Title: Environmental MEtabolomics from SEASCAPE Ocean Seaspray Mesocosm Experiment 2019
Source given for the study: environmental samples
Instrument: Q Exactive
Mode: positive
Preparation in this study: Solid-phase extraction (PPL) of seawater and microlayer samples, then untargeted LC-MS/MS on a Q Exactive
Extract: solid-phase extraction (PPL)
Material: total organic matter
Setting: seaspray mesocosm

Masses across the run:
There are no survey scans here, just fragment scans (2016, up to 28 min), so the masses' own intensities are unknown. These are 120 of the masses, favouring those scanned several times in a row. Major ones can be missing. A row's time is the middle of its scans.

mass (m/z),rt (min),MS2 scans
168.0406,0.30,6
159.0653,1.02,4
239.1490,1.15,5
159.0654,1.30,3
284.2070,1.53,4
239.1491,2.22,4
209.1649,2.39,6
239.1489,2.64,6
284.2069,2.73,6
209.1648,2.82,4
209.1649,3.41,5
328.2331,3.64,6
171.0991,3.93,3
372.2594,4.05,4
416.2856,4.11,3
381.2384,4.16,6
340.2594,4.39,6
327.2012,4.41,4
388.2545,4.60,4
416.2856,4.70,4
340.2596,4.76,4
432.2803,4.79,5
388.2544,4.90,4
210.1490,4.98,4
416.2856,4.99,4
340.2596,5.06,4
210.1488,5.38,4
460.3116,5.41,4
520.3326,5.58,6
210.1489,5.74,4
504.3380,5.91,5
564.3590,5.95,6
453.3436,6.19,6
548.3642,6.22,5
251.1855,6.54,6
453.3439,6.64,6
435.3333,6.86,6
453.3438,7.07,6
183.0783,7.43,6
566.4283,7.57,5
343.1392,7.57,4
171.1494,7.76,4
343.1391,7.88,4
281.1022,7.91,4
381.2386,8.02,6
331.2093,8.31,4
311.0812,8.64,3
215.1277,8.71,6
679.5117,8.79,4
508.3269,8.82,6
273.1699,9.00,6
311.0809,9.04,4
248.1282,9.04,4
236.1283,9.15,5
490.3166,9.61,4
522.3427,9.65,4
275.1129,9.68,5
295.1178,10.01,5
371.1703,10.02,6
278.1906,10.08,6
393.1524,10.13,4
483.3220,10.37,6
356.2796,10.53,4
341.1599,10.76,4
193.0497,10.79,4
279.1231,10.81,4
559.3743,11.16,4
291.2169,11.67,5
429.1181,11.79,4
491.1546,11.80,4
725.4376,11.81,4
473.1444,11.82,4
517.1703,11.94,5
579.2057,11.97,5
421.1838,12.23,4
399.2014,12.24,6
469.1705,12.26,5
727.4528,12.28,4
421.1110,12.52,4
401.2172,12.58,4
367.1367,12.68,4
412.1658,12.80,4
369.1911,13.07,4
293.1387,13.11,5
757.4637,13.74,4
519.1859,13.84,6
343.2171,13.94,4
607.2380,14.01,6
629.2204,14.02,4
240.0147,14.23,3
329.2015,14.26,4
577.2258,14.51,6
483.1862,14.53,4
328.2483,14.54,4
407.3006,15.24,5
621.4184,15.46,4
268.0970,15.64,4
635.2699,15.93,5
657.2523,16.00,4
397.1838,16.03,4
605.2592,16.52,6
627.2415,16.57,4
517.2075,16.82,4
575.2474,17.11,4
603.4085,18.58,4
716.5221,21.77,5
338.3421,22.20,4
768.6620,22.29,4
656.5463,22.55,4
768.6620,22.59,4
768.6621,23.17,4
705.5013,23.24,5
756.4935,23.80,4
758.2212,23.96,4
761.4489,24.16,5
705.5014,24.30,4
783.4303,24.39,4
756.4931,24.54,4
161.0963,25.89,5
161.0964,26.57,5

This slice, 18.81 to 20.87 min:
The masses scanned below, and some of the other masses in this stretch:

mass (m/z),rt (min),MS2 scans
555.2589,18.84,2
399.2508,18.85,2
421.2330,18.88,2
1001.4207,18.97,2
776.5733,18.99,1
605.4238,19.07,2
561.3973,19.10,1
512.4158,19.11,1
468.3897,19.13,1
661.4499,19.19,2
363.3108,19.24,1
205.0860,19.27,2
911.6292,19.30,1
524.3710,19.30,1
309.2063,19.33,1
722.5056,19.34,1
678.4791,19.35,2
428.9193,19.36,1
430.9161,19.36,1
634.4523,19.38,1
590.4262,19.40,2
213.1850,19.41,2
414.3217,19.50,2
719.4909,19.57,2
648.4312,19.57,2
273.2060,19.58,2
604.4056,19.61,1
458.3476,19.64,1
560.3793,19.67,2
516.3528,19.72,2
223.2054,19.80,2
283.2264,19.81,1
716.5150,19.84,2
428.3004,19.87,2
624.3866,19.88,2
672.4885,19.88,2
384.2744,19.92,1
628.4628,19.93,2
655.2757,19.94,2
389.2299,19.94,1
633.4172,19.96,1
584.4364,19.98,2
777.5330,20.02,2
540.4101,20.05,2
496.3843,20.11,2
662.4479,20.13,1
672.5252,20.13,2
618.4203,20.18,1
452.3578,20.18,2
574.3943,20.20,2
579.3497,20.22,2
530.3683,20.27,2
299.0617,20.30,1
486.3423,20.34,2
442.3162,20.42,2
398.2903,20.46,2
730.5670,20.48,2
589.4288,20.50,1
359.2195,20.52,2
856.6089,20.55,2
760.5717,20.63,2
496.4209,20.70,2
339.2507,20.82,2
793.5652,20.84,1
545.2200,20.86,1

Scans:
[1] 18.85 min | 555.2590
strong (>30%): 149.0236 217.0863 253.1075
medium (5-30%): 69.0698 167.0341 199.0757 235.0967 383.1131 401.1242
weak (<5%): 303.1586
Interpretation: Best ion formula, uncertain: C31H39O9+. This ion alone may not settle the call. Confidence 0.68.
Annotated peaks: 69.0698: C5H9+; 149.0236: C8H5O3+; 167.0341: C8H7O4+; 199.0757: C13H11O2+; 217.0863: C13H13O3+; 235.0967: C13H15O4+; 253.1075: C13H17O5+; 383.1131: C21H19O7+; 401.1242: C21H21O8+

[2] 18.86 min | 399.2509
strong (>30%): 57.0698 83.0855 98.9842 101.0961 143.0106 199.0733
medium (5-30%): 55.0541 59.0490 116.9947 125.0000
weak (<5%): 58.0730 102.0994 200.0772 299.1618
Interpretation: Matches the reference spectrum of Tri(butoxyethyl)phosphate. Formula C18H39O7P, ion [M+H]+, structure CCCCOCCOP(=O)(OCCOCCCC)OCCOCCCC.
Annotated peaks: 55.0541: C4H7+; 57.0698: C4H9+; 59.0490: C3H7O+; 83.0855: C6H11+; 98.9842: H4O4P+; 101.0961: C6H13O+; 125.0000: C2H6O4P+; 143.0106: C2H8O5P+; 199.0733: C6H16O5P+; 299.1618: C12H28O6P+

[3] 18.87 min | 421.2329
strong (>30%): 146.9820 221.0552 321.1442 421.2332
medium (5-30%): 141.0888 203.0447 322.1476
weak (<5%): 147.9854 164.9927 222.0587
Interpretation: Comes out with scan 2, and the two masses fit one molecule, C18H39O7P, as [M+H]+ there and [M+Na]+ here. The ion is then C18H39NaO7P+.
Chance of each structure for C18H39O7P [M+Na]+: 0.17 Tri(butoxyethyl)phosphate, CCCCOCCOP(=O)(OCCOCCCC)OCCOCCCC; 0.83 other
Annotated peaks: 141.0888: C6H14NaO2+; 146.9820: C2H5NaO4P+; 203.0447: C6H13NaO4P+; 221.0552: C6H15NaO5P+; 321.1442: C12H27NaO6P+; 421.2332: C18H39NaO7P+ (precursor)

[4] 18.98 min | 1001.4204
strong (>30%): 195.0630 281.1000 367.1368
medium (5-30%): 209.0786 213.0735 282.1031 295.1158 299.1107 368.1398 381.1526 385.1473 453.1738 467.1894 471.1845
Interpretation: Best ion formula, uncertain: C45H70NaO23+. Confidence 0.51.
Annotated peaks: 195.0630: C8H12NaO4+; 209.0786: C9H14NaO4+; 213.0735: C8H14NaO5+; 281.1000: C12H18NaO6+; 295.1158: C13H20NaO6+; 299.1107: C12H20NaO7+; 367.1368: C16H24NaO8+; 381.1526: C17H26NaO8+; 385.1473: C16H26NaO9+; 453.1738: C20H30NaO10+; 467.1894: C21H32NaO10+; 471.1845: C20H32NaO11+

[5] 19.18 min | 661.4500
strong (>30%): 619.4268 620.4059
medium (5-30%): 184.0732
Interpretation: Ion formula C33H66NaO11+; adduct and structure open. This ion alone may not settle the call.

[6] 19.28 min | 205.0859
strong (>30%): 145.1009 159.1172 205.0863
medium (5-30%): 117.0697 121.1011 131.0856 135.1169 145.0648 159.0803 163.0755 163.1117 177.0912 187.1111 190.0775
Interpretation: Ion formula C12H13O3+; adduct and structure open. Confidence 0.99.
Annotated peaks: 117.0697: C9H9+ loss of C3H4O3; 121.1011: C9H13+ loss of C3O3; 131.0856: C10H11+ loss of C2H2O3; 145.0648: C10H9O+ loss of C2H4O2; 159.0803: C11H11O+ loss of CH2O2; 163.0755: C10H11O2+ loss of C2H2O; 177.0912: C11H13O2+ loss of CO; 205.0863: C12H13O3+ (precursor)

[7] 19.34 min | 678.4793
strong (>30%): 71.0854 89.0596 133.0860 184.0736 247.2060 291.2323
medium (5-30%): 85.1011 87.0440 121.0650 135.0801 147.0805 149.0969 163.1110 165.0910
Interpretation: Low-mass fragments fit 135.0801 C9H11O+, 133.0860 C6H13O3+, 121.0650 C8H9O+, 89.0596 C4H9O2+, 87.0440 C4H7O2+, 85.1011 C6H13+, 71.0854 C5H11+. Often a marker: 133.0860 (polyethylene glycol unit), 89.0596 (polyethylene glycol unit); isomers are possible.

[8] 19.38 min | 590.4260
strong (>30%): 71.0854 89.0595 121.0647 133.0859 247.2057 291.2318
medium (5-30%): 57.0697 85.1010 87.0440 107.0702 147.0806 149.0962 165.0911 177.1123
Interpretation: Tentatively CCCCCCCCCc1ccc(OCCOCCOCCOCCOCCOCCOCCOCCO)cc1 or a related isomer (C31H56O9, [M+NH4]+). Confidence 0.52. Likely class: Phenol ethers.
Chance of each structure for C31H56O9 [M+NH4]+: 0.30 CCCCCCCCCc1ccc(OCCOCCOCCOCCOCCOCCOCCOCCO)cc1; 0.20 CCCCCCC(C)(C)c1ccc(OCCOCCOCCOCCOCCOCCOCCOCCO)cc1; 0.50 other
Annotated peaks: 57.0697: C4H9+; 71.0854: C5H11+; 85.1010: C6H13+; 87.0440: C4H7O2+; 107.0702: C4H11O3+; 121.0647: C8H9O+; 147.0806: C10H11O+; 149.0962: C10H13O+; 165.0911: C10H13O2+; 247.2057: C17H27O+; 291.2318: C19H31O2+

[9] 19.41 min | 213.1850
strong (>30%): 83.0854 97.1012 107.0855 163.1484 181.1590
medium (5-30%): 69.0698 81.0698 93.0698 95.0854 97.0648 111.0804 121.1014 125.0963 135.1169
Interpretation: Ion formula C13H25O2+; adduct and structure open. Confidence 1.00.
Chance of each structure for C13H26O3 [M+H-H2O]+: 0.07 methyl 5-hydroxydodecanoate, CCCCCCCC(O)CCCC(=O)OC; 0.05 methyl 10-hydroxydodecanoate, CCC(O)CCCCCCCCC(=O)OC; 0.03 methyl 4-hydroxydodecanoate, CCCCCCCCC(O)CCC(=O)OC; 0.85 other
Annotated peaks: 69.0698: C5H9+; 81.0698: C6H9+; 83.0854: C6H11+; 93.0698: C7H9+; 95.0854: C7H11+; 97.0648: C6H9O+; 97.1012: C7H13+; 107.0855: C8H11+; 111.0804: C7H11O+; 125.0963: C8H13O+ loss of C5H12O; 135.1169: C10H15+; 163.1484: C12H19+; 181.1590: C12H21O+ loss of CH4O

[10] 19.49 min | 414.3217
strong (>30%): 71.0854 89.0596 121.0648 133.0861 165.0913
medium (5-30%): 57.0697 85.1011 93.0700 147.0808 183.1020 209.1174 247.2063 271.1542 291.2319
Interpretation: Tentatively nonoxynol 4, CCCCCCCCCc1ccc(OCCOCCOCCOCCO)cc1 or a related isomer (C23H40O5, [M+NH4]+). Confidence 0.51.
Annotated peaks: 57.0697: C4H9+; 71.0854: C5H11+; 85.1011: C6H13+; 93.0700: C7H9+; 121.0648: C8H9O+; 147.0808: C10H11O+; 165.0913: C10H13O2+; 183.1020: C10H15O3+; 209.1174: C12H17O3+; 271.1542: C14H23O5+

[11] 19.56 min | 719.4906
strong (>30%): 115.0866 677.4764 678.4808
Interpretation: Best ion formula, uncertain: C36H72NaO12+. This ion alone may not settle the call.

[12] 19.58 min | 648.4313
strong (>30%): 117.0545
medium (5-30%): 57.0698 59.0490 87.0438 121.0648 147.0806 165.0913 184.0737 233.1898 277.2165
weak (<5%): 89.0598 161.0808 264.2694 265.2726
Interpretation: C33H62NO11+; most likely C33H58O11 as [M+NH4]+. No structure assigned. Confidence 0.99. Likely class: Benzene and substituted derivatives.
Chance of each structure for C33H58O11 [M+NH4]+: 0.19 COC(=O)COCCOCCOCCOCCOCCOCCOCCOCCOc1ccc(C(C)(C)CC(C)(C)C)cc1 (in silico); 0.04 CCCCCCCCc1ccc(OCCOCCOCCOCCOCCOCCOCCOCCOCC(=O)OC)cc1; 0.77 other
Annotated peaks: 57.0698: C4H9+; 59.0490: C3H7O+; 87.0438: C4H7O2+; 117.0545: C5H9O3+; 121.0648: C8H9O+; 147.0806: C10H11O+; 161.0808: C7H13O4+; 165.0913: C10H13O2+; 233.1898: C16H25O+; 264.2694: C18H34N+; 277.2165: C18H29O2+

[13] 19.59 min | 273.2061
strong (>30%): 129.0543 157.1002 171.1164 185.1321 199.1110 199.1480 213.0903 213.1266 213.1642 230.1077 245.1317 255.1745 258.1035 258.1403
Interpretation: Ion formula C15H29O4+; adduct and structure open. A better scan would help confirm this.

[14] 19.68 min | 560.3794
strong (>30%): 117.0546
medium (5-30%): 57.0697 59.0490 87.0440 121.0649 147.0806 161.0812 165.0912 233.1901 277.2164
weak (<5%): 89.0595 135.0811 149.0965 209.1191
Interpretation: C29H54NO9+; most likely C29H50O9 as [M+NH4]+. No structure assigned. Confidence 0.99. Likely class: Benzene and substituted derivatives.
Chance of each structure for C29H50O9 [M+NH4]+: 0.22 COC(=O)COCCOCCOCCOCCOCCOCCOc1ccc(C(C)(C)CC(C)(C)C)cc1 (in silico); 0.04 CCCCCCCCc1ccc(OCCOCCOCCOCCOCCOCCOCC(=O)OC)cc1; 0.74 other
Annotated peaks: 57.0697: C4H9+; 59.0490: C3H7O+; 87.0440: C4H7O2+; 117.0546: C5H9O3+; 121.0649: C8H9O+; 147.0806: C10H11O+; 161.0812: C7H13O4+; 165.0912: C10H13O2+; 233.1901: C16H25O+; 277.2164: C18H29O2+

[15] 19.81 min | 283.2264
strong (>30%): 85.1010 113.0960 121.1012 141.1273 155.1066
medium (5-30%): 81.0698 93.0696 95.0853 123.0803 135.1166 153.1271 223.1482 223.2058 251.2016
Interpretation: Tentatively the lipid FA 16:2;O methyl ester (C17H30O3, [M+H]+). Confidence 0.58.
Annotated peaks: 81.0698: C6H9+; 85.1010: C6H13+; 93.0696: C7H9+; 95.0853: C7H11+; 113.0960: C7H13O+; 121.1012: C9H13+; 123.0803: C8H11O+; 135.1166: C10H15+; 141.1273: C9H17O+; 153.1271: C10H17O+; 155.1066: C9H15O2+; 223.2058: C15H27O+ loss of C2H4O2; 251.2016: C16H27O2+ loss of CH4O

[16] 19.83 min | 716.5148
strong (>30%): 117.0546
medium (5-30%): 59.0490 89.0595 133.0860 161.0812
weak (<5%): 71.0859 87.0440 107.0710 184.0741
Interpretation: Tentatively CCCCCCCCCCCCOCCOCCOCCOCCOCCOCCOCCOCCOCCOCCOCC(=O)OC or a related isomer (C35H70O13, [M+NH4]+). Confidence 0.64. Likely class: Carboxylic acids and derivatives.
Annotated peaks: 59.0490: C3H7O+; 89.0595: C4H9O2+; 117.0546: C5H9O3+; 133.0860: C6H13O3+; 161.0812: C7H13O4+

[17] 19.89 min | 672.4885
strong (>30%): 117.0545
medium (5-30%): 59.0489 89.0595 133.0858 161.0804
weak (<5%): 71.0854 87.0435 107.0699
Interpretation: Tentatively CCCCCCCCCCCCOCCOCCOCCOCCOCCOCCOCCOCCOCCOCC(=O)OC or a related isomer (C33H66O12, [M+NH4]+). Confidence 0.69. Likely class: Carboxylic acids and derivatives.
Annotated peaks: 59.0489: C3H7O+; 89.0595: C4H9O2+; 117.0545: C5H9O3+; 133.0858: C6H13O3+; 161.0804: C7H13O4+

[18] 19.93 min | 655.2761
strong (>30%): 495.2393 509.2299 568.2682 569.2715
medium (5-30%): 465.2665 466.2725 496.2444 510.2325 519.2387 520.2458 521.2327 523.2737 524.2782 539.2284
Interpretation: Best ion formula, uncertain: C36H39N4O8+. A better scan would help confirm this. Confidence 0.72.
Annotated peaks: 465.2665: C32H35NO2+•; 466.2725: C30H34N4O+•; 496.2444: C27H34N3O6+; 509.2299: C28H33N2O7+; 539.2284: C31H31N4O5+

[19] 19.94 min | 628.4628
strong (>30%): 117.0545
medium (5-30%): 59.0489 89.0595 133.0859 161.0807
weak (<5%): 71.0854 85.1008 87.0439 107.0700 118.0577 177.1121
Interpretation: Tentatively CCCCCCCCCCCCOCCOCCOCCOCCOCCOCCOCCOCCOCC(=O)OC or a related isomer (C31H62O11, [M+NH4]+). Confidence 0.67. Likely class: Carboxylic acids and derivatives.
Annotated peaks: 59.0489: C3H7O+; 71.0854: C5H11+; 89.0595: C4H9O2+; 117.0545: C5H9O3+; 133.0859: C6H13O3+; 161.0807: C7H13O4+

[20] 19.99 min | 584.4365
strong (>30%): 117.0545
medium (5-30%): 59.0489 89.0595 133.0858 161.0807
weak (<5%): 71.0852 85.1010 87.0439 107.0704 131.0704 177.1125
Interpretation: Tentatively CCCCCCCCCCCCOCCOCCOCCOCCOCCOCCOCCOCC(=O)OC or a related isomer (C29H58O10, [M+NH4]+). Confidence 0.62. Likely class: Carboxylic acids and derivatives.
Annotated peaks: 59.0489: C3H7O+; 89.0595: C4H9O2+; 117.0545: C5H9O3+; 133.0858: C6H13O3+; 161.0807: C7H13O4+

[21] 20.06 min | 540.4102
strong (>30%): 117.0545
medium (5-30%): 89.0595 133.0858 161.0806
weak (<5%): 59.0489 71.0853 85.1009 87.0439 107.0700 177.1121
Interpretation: [M+NH4]+ of C27H54O9; probably CCCCCCCCCCCCOCCOCCOCCOCCOCCOCCOCC(=O)OC or a near isomer. Confidence 0.76. Likely class: Carboxylic acids and derivatives.
Annotated peaks: 59.0489: C3H7O+; 89.0595: C4H9O2+; 117.0545: C5H9O3+; 133.0858: C6H13O3+; 161.0806: C7H13O4+

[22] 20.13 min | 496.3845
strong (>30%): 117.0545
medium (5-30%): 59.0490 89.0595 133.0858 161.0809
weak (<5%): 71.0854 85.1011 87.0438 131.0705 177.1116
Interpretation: [M+NH4]+ of C25H50O8; probably CCCCCCCCCCCCOCCOCCOCCOCCOCCOCC(=O)OC or a near isomer. Confidence 0.73.
Annotated peaks: 59.0490: C3H7O+; 89.0595: C4H9O2+; 117.0545: C5H9O3+; 133.0858: C6H13O3+; 161.0809: C7H13O4+

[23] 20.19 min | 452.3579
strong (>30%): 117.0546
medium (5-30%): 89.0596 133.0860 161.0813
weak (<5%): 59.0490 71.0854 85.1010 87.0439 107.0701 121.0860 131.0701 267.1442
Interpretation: Tentatively CCCCCCCCCCCCOCCOCCOCCOCCOCC(=O)OC or a related isomer (C23H46O7, [M+NH4]+). Confidence 0.62.
Annotated peaks: 59.0490: C3H7O+; 89.0596: C4H9O2+; 117.0546: C5H9O3+; 133.0860: C6H13O3+; 161.0813: C7H13O4+

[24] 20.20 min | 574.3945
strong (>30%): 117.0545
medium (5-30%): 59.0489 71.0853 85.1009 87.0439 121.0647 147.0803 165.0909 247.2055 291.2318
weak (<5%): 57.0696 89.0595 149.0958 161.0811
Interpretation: Tentatively CCCCCCCCCc1ccc(OCCOCCOCCOCCOCCOCCOCC(=O)OC)cc1 or a related isomer (C30H52O9, [M+NH4]+). Confidence 0.53. Likely class: Phenol ethers.
Chance of each structure for C30H52O9 [M+NH4]+: 0.41 CCCCCCCCCc1ccc(OCCOCCOCCOCCOCCOCCOCC(=O)OC)cc1; 0.19 CCCCCCCCCc1ccc(OCCOCCOCCOCCOCCOCCOCCC(=O)O)cc1; 0.40 other
Annotated peaks: 59.0489: C3H7O+; 71.0853: C5H11+; 85.1009: C6H13+; 87.0439: C4H7O2+; 117.0545: C5H9O3+; 121.0647: C8H9O+; 147.0803: C10H11O+; 161.0811: C7H13O4+; 165.0909: C10H13O2+; 247.2055: C17H27O+; 291.2318: C19H31O2+

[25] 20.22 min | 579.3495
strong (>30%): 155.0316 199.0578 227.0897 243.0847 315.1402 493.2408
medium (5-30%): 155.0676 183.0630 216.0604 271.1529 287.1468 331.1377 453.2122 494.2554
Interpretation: Elutes with scan 24, and together they fit one molecule, C30H52O9, as [M+NH4]+ there and [M+Na]+ here. Tentatively CCCCCCCCCc1ccc(OCCOCCOCCOCCOCCOCCOCC(=O)OC)cc1 or a related isomer (C30H52O9, [M+Na]+). This ion alone may not settle the call. Confidence 0.52.
Annotated peaks: 155.0316: C5H8NaO4+; 155.0676: C6H12NaO3+; 183.0630: C7H12NaO4+; 199.0578: C7H12NaO5+; 227.0897: C9H16NaO5+; 243.0847: C9H16NaO6+; 287.1468: C12H24NaO6+; 493.2408: C24H38NaO9+ loss of C6H14

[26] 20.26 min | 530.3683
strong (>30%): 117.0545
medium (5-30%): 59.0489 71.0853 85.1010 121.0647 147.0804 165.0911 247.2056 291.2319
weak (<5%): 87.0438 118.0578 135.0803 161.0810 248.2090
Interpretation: Tentatively CCCCCCCCCc1ccc(OCCOCCOCCOCCOCCOCC(=O)OC)cc1 or a related isomer (C28H48O8, [M+NH4]+). Confidence 0.51.
Chance of each structure for C28H48O8 [M+NH4]+: 0.27 CCCCCCCCCc1ccc(OCCOCCOCCOCCOCCOCC(=O)OC)cc1; 0.09 CCCCCCC(C)(C)c1ccc(OCCOCCOCCOCCOCCOCC(=O)OC)cc1 (in silico); 0.64 other
Annotated peaks: 59.0489: C3H7O+; 71.0853: C5H11+; 85.1010: C6H13+; 87.0438: C4H7O2+; 117.0545: C5H9O3+; 121.0647: C8H9O+; 147.0804: C10H11O+; 161.0810: C7H13O4+; 165.0911: C10H13O2+; 247.2056: C17H27O+; 291.2319: C19H31O2+

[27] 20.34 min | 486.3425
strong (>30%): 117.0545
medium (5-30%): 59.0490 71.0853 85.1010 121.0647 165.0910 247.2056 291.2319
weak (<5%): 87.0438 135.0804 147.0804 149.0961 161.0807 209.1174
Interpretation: Tentatively CCCCCCCCCc1ccc(OCCOCCOCCOCCOCC(=O)OC)cc1 or a related isomer (C26H44O7, [M+NH4]+). Confidence 0.52.
Chance of each structure for C26H44O7 [M+NH4]+: 0.27 CCCCCCCCCc1ccc(OCCOCCOCCOCCOCC(=O)OC)cc1; 0.73 other
Annotated peaks: 59.0490: C3H7O+; 71.0853: C5H11+; 85.1010: C6H13+; 117.0545: C5H9O3+; 121.0647: C8H9O+; 135.0804: C9H11O+; 147.0804: C10H11O+; 165.0910: C10H13O2+; 247.2056: C17H27O+; 291.2319: C19H31O2+

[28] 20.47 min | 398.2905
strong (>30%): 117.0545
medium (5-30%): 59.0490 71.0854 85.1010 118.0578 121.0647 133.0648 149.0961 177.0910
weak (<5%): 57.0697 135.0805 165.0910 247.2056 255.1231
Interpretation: Tentatively methyl 2-[2-[2-(4-nonylphenoxy)ethoxy]ethoxy]acetate, CCCCCCCCCc1ccc(OCCOCCOCC(=O)OC)cc1 or a related isomer (C22H36O5, [M+NH4]+). Confidence 0.50.
Annotated peaks: 59.0490: C3H7O+; 71.0854: C5H11+; 85.1010: C6H13+; 117.0545: C5H9O3+; 121.0647: C8H9O+; 133.0648: C9H9O+; 135.0805: C9H11O+; 149.0961: C10H13O+; 177.0910: C11H13O2+; 247.2056: C17H27O+

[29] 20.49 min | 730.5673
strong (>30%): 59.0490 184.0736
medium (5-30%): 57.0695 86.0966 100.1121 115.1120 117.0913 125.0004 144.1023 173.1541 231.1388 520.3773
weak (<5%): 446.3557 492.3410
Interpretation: Low-mass fragments fit 173.1541 C10H21O2+, 144.1023 C7H14NO2+, 117.0913 C6H13O2+, 115.1120 C7H15O+, 100.1121 C6H14N+, 86.0966 C5H12N+, 59.0490 C3H7O+, 57.0695 C4H9+.

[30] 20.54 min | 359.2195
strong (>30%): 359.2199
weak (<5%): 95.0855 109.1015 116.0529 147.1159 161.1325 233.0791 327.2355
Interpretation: C20H32NaO4+; most likely C20H32O4 as [M+Na]+. No structure assigned. Confidence 0.83.
Annotated peaks: 95.0855: C7H11+; 109.1015: C8H13+; 147.1159: C11H15+; 161.1325: C12H17+; 233.0791: C11H14NaO4+; 359.2199: C20H32NaO4+ (precursor)

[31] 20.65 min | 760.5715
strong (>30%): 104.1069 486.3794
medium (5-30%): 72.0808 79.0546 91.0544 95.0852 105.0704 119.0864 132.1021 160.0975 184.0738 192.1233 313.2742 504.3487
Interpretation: C45H78NO8+; most likely C45H77NO8 as [M+H]+. No structure assigned. Confidence 0.71. Likely class: Glycerolipids.
Annotated peaks: 72.0808: C4H10N+; 79.0546: C6H7+; 91.0544: C7H7+; 95.0852: C7H11+; 104.1069: C5H14NO+; 105.0704: C8H9+; 119.0864: C9H11+; 132.1021: C6H14NO2+; 160.0975: C7H14NO3+; 192.1233: C8H18NO4+; 313.2742: C19H37O3+; 486.3794: C27H52NO6+

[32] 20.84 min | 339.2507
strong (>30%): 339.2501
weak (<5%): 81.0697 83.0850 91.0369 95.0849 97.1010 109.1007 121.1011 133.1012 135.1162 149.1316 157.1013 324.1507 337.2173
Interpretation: Best ion formula, uncertain: C18H36NaO4+. Confidence 0.59.
Chance of each structure for C18H36O4 [M+Na]+: 0.39 9,10-Dihydroxystearic acid, CCCCCCCCC(O)C(O)CCCCCCCC(=O)O; 0.61 other
Annotated peaks: 81.0697: C6H9+; 83.0850: C6H11+; 95.0849: C7H11+; 97.1010: C7H13+; 109.1007: C8H13+; 121.1011: C9H13+; 133.1012: C10H13+; 135.1162: C10H15+; 149.1316: C11H17+; 339.2501: C18H36NaO4+ (precursor)

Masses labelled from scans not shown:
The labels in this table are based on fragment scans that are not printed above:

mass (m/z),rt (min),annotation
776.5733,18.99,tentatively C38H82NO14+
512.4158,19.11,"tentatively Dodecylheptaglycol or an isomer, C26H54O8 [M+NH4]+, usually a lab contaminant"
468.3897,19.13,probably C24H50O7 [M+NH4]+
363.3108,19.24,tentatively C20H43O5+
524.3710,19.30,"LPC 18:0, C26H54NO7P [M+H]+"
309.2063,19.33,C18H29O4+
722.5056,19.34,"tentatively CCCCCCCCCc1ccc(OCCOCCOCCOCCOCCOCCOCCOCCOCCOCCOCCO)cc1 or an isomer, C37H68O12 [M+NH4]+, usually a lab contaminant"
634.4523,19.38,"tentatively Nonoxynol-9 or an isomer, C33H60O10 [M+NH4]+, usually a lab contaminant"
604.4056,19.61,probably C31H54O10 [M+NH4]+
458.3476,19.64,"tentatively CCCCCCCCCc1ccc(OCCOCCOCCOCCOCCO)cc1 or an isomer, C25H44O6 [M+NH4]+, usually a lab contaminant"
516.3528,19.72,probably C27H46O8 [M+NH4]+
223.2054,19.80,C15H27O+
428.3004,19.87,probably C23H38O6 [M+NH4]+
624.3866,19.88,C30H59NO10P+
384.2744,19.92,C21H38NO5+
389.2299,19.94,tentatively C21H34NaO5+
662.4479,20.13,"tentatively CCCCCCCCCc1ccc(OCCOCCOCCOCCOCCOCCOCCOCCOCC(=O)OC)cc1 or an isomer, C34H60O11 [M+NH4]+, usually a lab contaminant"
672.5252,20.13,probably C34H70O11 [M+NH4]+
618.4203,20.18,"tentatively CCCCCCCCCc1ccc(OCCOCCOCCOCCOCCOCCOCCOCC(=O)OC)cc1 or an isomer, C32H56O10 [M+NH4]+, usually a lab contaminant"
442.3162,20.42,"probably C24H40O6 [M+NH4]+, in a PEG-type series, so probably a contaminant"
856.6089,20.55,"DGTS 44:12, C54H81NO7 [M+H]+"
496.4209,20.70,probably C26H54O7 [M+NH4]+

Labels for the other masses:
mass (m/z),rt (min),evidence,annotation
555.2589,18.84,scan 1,tentatively C31H39O9+
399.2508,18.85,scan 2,"putatively Tri(butoxyethyl)phosphate, C18H39O7P [M+H]+, usually a lab contaminant"
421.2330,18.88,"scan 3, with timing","probably [M+Na]+ of the molecule that gives 399.2508 (putatively Tri(butoxyethyl)phosphate), usually a lab contaminant"
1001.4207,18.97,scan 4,tentatively C45H70NaO23+
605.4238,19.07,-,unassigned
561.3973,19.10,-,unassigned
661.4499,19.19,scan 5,probably C33H66NaO11+
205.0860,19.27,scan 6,C12H13O3+
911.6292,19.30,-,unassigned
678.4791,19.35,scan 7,unassigned
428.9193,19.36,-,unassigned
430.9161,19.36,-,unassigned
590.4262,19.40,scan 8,"tentatively CCCCCCCCCc1ccc(OCCOCCOCCOCCOCCOCCOCCOCCO)cc1 or an isomer, C31H56O9 [M+NH4]+, usually a lab contaminant"
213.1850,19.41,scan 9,C13H25O2+
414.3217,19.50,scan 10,"tentatively nonoxynol 4 or an isomer, C23H40O5 [M+NH4]+, usually a lab contaminant"
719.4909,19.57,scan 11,tentatively C36H72NaO12+
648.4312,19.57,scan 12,probably C33H58O11 [M+NH4]+
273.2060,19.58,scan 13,probably C15H29O4+
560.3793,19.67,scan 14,probably C29H50O9 [M+NH4]+
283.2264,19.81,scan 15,"tentatively FA 16:2;O methyl ester, C17H30O3 [M+H]+"
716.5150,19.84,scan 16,"tentatively CCCCCCCCCCCCOCCOCCOCCOCCOCCOCCOCCOCCOCCOCCOCC(=O)OC or an isomer, C35H70O13 [M+NH4]+, usually a lab contaminant"
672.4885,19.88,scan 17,"tentatively CCCCCCCCCCCCOCCOCCOCCOCCOCCOCCOCCOCCOCCOCC(=O)OC or an isomer, C33H66O12 [M+NH4]+, usually a lab contaminant"
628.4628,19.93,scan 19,"tentatively CCCCCCCCCCCCOCCOCCOCCOCCOCCOCCOCCOCCOCC(=O)OC or an isomer, C31H62O11 [M+NH4]+, usually a lab contaminant"
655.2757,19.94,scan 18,tentatively C36H39N4O8+
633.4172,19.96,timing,"probably [M+Na]+ of the molecule that gives 628.4628 (C31H62O11), usually a lab contaminant"
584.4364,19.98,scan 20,"tentatively CCCCCCCCCCCCOCCOCCOCCOCCOCCOCCOCCOCC(=O)OC or an isomer, C29H58O10 [M+NH4]+, usually a lab contaminant"
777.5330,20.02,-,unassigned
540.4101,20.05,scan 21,"likely CCCCCCCCCCCCOCCOCCOCCOCCOCCOCCOCC(=O)OC or an isomer, C27H54O9 [M+NH4]+, usually a lab contaminant"
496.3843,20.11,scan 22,"likely CCCCCCCCCCCCOCCOCCOCCOCCOCCOCC(=O)OC or an isomer, C25H50O8 [M+NH4]+, usually a lab contaminant"
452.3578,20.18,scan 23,"tentatively CCCCCCCCCCCCOCCOCCOCCOCCOCC(=O)OC or an isomer, C23H46O7 [M+NH4]+, usually a lab contaminant"
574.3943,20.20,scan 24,"tentatively CCCCCCCCCc1ccc(OCCOCCOCCOCCOCCOCCOCC(=O)OC)cc1 or an isomer, C30H52O9 [M+NH4]+, usually a lab contaminant"
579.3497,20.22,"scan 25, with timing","probably [M+Na]+ of the molecule that gives 574.3943 (C30H52O9), usually a lab contaminant"
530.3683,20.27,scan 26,"tentatively CCCCCCCCCc1ccc(OCCOCCOCCOCCOCCOCC(=O)OC)cc1 or an isomer, C28H48O8 [M+NH4]+, usually a lab contaminant"
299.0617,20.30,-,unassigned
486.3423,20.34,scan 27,"tentatively CCCCCCCCCc1ccc(OCCOCCOCCOCCOCC(=O)OC)cc1 or an isomer, C26H44O7 [M+NH4]+, usually a lab contaminant"
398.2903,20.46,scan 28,"tentatively methyl 2-[2-[2-(4-nonylphenoxy)ethoxy]ethoxy]acetate or an isomer, C22H36O5 [M+NH4]+, usually a lab contaminant"
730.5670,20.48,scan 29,unassigned
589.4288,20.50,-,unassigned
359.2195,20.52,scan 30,probably C20H32O4 [M+Na]+
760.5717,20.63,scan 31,probably C45H77NO8 [M+H]+
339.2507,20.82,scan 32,tentatively C18H36NaO4+
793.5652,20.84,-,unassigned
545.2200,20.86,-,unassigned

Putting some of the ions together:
- At 18.85 min, 2 masses probably come from one molecule, putatively Tri(butoxyethyl)phosphate (C18H39O7P), usually a lab contaminant: 399.2508 [M+H]+ and 421.2330 [M+Na]+.
- At 19.93 min, 2 masses probably come from one molecule, tentatively CCCCCCCCCCCCOCCOCCOCCOCCOCCOCCOCCOCCOCC(=O)OC or an isomer (C31H62O11), usually a lab contaminant: 628.4628 [M+NH4]+ and 633.4172 [M+Na]+.
- At 20.20 min, 2 masses probably come from one molecule, tentatively CCCCCCCCCc1ccc(OCCOCCOCCOCCOCCOCCOCC(=O)OC)cc1 or an isomer (C30H52O9), usually a lab contaminant: 574.3943 [M+NH4]+ and 579.3497 [M+Na]+.